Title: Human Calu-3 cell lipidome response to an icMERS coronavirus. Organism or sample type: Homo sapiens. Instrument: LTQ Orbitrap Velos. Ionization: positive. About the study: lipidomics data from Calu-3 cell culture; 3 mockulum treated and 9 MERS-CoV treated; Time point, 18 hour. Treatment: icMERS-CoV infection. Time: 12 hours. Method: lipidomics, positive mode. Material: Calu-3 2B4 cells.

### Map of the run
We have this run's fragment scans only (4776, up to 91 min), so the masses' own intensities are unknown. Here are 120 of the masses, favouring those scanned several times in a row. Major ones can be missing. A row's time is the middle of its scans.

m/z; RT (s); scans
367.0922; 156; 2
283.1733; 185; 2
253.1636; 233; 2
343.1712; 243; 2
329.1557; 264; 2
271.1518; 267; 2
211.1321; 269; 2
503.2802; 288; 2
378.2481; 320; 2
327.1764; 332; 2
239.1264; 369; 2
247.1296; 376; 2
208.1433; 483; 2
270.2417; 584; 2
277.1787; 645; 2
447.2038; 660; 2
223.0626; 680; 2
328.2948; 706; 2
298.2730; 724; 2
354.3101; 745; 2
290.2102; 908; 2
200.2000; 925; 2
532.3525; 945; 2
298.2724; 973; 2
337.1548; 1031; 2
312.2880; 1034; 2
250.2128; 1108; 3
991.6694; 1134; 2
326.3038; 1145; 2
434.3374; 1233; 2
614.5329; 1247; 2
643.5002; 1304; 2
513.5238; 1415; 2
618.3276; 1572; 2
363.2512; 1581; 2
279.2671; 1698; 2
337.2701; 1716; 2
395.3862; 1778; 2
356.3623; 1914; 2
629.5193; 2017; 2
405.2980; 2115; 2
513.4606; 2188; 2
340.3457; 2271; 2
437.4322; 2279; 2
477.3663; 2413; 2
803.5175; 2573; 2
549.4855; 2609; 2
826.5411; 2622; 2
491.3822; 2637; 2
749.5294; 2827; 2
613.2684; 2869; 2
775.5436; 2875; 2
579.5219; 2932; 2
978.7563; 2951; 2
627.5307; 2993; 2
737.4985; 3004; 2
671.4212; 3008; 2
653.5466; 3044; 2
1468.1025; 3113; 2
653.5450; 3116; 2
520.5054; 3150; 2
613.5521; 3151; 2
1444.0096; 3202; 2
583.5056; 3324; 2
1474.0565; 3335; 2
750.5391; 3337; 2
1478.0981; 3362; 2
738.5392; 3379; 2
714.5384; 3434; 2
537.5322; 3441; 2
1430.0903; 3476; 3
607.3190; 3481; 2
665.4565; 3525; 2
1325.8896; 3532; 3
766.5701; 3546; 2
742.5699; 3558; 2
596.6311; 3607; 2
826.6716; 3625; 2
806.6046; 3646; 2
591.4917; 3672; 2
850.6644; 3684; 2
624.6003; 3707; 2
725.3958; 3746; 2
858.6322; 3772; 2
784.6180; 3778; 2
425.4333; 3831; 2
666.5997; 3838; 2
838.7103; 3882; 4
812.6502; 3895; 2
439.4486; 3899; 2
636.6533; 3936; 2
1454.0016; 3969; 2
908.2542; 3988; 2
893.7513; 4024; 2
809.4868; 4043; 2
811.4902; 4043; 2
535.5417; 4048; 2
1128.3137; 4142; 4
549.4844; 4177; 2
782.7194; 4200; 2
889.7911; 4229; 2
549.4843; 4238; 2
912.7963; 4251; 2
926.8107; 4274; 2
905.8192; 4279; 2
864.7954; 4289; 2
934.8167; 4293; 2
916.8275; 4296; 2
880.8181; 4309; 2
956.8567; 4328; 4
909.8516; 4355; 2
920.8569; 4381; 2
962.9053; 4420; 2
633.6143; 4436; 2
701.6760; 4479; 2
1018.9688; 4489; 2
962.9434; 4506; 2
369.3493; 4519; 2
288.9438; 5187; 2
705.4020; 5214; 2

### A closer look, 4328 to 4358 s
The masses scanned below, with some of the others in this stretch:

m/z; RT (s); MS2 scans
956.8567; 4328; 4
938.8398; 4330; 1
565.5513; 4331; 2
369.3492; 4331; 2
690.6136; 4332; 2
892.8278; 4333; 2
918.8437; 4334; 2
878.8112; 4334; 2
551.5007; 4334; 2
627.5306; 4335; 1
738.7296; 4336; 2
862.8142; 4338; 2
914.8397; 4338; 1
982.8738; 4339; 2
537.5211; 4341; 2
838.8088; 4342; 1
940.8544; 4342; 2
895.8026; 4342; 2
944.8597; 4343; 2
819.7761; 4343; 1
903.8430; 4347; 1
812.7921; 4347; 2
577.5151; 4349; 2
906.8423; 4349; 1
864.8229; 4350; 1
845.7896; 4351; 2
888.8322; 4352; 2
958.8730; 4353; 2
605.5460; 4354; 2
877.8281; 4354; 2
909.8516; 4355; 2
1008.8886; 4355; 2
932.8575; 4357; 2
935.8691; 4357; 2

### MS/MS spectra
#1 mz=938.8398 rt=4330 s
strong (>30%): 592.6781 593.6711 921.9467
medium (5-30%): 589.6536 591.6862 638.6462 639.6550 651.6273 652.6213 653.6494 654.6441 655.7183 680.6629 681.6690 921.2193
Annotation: Tentative composition C61H110NO5+. What was isolated is the M+2 isotope of that ion.

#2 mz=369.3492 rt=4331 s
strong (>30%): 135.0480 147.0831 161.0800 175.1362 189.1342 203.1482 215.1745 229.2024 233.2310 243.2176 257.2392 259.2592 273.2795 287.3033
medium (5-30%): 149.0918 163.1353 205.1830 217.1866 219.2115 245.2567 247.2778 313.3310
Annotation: Tentative composition C27H45+. A better scan would help confirm this. Some main peaks are unassigned, so the spectrum may be mixed.

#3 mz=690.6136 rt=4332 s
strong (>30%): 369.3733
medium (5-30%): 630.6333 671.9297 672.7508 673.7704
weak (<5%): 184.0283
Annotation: A weak lead: CE 20:4, C47H76O2, [M+NH4]+. A better scan would help confirm this. Confidence 0.69.
Peak formulas, by exact mass: 369.3733 C24H49O2+

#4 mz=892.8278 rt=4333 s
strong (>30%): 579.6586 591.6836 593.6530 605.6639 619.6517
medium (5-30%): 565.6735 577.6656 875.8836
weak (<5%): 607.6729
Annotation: Tentative composition C56H110NO6+. A better scan would help confirm this.

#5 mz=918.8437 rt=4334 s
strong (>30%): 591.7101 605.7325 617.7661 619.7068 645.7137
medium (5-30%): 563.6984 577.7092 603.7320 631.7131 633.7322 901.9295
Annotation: Composition C58H112NO6+; not identified further. A better scan would help confirm this.

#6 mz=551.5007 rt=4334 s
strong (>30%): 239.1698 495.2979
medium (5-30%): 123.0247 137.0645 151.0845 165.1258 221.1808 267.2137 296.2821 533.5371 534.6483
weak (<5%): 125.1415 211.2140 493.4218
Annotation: Composition C35H67O4+; not identified further. A better scan would help confirm this.

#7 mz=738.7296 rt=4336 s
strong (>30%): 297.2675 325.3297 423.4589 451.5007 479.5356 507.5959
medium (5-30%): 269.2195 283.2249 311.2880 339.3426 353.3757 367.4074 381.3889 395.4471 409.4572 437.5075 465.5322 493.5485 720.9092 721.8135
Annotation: Tentative composition C47H96NO4+.

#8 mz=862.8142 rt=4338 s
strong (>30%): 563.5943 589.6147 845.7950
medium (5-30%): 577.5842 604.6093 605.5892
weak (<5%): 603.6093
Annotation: Tentative composition C55H108NO5+. A better scan would help confirm this. Confidence 0.70.
Peak formulas, by exact mass: 603.6093 C41H79O2+; 845.7950 C55H105O5+

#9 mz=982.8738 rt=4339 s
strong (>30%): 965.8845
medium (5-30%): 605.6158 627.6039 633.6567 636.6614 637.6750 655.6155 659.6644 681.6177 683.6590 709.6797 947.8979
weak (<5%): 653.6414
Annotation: Tentative composition C63H116NO6+.

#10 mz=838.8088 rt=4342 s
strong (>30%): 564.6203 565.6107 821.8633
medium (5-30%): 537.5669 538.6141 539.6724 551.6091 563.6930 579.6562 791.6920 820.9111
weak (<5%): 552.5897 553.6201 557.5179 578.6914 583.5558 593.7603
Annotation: Tentative composition C53H106NO5+. What was isolated is the M+2 isotope of that ion.

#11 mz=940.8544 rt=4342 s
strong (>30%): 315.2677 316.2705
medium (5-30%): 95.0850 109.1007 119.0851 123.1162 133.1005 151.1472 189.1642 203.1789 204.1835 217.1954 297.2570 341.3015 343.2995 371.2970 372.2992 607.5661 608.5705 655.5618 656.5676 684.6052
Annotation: By mass alone: 151.1472 C11H19+, 133.1005 C10H13+, 123.1162 C9H15+, 119.0851 C9H11+, 109.1007 C8H13+, 95.0850 C7H11+. No confident formula. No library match.

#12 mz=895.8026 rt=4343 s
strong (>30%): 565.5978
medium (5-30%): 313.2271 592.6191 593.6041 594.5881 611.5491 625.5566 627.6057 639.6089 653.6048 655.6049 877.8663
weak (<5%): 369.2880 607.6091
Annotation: Composition C59H107O5+; not identified further. A better scan would help confirm this. Some main peaks are unassigned, so the spectrum may be mixed.

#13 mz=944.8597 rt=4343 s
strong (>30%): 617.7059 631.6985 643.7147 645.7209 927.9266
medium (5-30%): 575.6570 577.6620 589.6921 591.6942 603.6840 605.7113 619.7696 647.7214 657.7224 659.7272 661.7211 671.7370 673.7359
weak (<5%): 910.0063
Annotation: Tentative composition C60H114NO6+.

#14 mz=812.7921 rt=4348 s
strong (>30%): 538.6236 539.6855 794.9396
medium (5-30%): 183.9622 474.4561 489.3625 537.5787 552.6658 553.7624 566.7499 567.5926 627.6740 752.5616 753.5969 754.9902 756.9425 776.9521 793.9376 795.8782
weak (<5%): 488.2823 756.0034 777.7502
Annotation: Tentative composition C51H104NO5+. What was isolated is the M+2 isotope of that ion.

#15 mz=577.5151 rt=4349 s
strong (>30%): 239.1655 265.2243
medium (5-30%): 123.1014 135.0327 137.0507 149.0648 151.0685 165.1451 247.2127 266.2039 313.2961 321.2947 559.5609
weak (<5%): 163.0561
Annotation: Tentative composition C37H69O4+. A better scan would help confirm this.

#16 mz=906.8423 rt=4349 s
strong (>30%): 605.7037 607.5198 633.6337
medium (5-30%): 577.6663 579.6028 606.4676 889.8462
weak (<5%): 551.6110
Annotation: Tentative composition C57H112NO6+. A better scan would help confirm this.

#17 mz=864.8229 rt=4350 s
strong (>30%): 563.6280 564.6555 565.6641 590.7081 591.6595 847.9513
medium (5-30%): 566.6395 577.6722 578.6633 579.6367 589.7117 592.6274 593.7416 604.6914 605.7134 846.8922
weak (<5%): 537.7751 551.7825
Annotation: Tentative composition C55H108NO5+. What was isolated is the M+2 isotope of that ion.

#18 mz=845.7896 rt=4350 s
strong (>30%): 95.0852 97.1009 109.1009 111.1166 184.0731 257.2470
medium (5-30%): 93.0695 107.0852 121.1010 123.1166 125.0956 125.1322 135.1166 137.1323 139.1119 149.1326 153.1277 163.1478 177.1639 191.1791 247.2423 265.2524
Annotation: By mass alone: 163.1478 C12H19+, 153.1277 C10H17O+, 149.1326 C11H17+, 139.1119 C9H15O+, 137.1323 C10H17+, 135.1166 C10H15+, 125.1322 C9H17+, 123.1166 C9H15+, 121.1010 C9H13+, 111.1166 C8H15+, 109.1009 C8H13+, 107.0852 C8H11+, 97.1009 C7H13+, 95.0852 C7H11+, 93.0695 C7H9+. No confident formula. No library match.

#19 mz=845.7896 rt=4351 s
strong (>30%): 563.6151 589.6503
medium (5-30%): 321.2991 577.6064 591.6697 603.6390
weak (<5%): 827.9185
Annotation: Tentative composition C55H105O5+. A better scan would help confirm this.

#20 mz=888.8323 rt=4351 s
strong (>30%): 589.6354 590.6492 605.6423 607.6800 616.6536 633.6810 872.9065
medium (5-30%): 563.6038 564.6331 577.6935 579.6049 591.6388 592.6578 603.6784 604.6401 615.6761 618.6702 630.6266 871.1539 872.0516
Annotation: Tentative composition C57H110NO5+. A better scan would help confirm this.

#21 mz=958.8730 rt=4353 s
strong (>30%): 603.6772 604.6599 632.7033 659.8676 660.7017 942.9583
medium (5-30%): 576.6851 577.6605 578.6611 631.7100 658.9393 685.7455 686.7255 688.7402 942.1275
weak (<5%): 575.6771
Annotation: Tentative composition C61H116NO6+. Confidence 0.75.
Peak formulas, by exact mass: 578.6611 C40H84N+; 603.6772 C43H87+; 631.7100 C45H91+; 632.7033 C44H90N+; 660.7017 C45H90NO+

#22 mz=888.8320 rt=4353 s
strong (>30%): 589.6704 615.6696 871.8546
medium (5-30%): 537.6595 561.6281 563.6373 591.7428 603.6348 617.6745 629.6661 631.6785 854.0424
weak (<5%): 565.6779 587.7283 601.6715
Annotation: Tentative composition C57H110NO5+. A better scan would help confirm this.

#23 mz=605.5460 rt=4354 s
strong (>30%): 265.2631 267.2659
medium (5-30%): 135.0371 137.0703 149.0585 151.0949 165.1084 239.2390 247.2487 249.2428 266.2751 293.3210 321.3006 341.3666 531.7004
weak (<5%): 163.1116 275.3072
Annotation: Composition C39H73O4+; not identified further. A better scan would help confirm this.

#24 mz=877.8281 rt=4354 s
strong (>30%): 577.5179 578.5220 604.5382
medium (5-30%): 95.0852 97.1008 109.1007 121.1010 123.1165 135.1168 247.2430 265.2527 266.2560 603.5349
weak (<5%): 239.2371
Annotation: By mass alone: 135.1168 C10H15+, 123.1165 C9H15+, 121.1010 C9H13+, 109.1007 C8H13+, 97.1008 C7H13+, 95.0852 C7H11+. No confident formula. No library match.

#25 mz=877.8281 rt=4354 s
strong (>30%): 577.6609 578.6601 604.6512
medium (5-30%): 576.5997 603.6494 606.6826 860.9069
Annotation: Tentative composition C55H109N2O5+. Another ion of the same compound would help confirm this. Confidence 0.53.
Peak formulas, by exact mass: 578.6601 C40H84N+

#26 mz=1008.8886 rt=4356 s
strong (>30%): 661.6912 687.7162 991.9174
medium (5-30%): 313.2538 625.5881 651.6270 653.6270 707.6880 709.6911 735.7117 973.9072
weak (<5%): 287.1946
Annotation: Tentative composition C65H118NO6+. A better scan would help confirm this.

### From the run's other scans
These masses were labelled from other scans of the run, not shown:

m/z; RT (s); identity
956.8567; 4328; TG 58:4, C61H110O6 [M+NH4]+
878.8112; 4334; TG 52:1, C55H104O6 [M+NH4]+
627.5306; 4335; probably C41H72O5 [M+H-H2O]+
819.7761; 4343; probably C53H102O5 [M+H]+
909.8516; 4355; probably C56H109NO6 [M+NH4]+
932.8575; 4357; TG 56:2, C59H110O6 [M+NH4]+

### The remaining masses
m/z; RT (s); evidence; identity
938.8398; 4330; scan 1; perhaps an isotope peak of C61H110NO5+
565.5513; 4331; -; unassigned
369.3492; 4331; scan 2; tentatively C27H45+ (the spectrum may be mixed)
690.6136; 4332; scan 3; tentatively CE 20:4, C47H76O2 [M+NH4]+
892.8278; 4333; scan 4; tentatively C56H110NO6+
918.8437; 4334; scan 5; probably C58H112NO6+
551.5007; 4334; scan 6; probably C35H67O4+
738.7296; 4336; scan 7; tentatively C47H96NO4+
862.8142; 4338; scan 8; tentatively C55H108NO5+
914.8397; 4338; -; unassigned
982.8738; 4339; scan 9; tentatively C63H116NO6+
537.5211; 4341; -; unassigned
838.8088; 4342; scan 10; perhaps an isotope peak of C53H106NO5+
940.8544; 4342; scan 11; unassigned
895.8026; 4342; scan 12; probably C59H107O5+ (the spectrum may be mixed)
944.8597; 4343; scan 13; tentatively C60H114NO6+
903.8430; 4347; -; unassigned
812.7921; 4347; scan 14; perhaps an isotope peak of C51H104NO5+
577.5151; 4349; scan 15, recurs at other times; tentatively C37H69O4+ (perhaps background, or a peak's tail)
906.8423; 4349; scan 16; tentatively C57H112NO6+
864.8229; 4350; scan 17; perhaps an isotope peak of C55H108NO5+
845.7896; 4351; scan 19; tentatively C55H105O5+
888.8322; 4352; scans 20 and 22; tentatively C57H110NO5+
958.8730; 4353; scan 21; tentatively C61H116NO6+
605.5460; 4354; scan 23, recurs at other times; probably C39H73O4+ (perhaps background, or a peak's tail)
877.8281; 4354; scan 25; tentatively C55H109N2O5+
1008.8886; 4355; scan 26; tentatively C65H118NO6+
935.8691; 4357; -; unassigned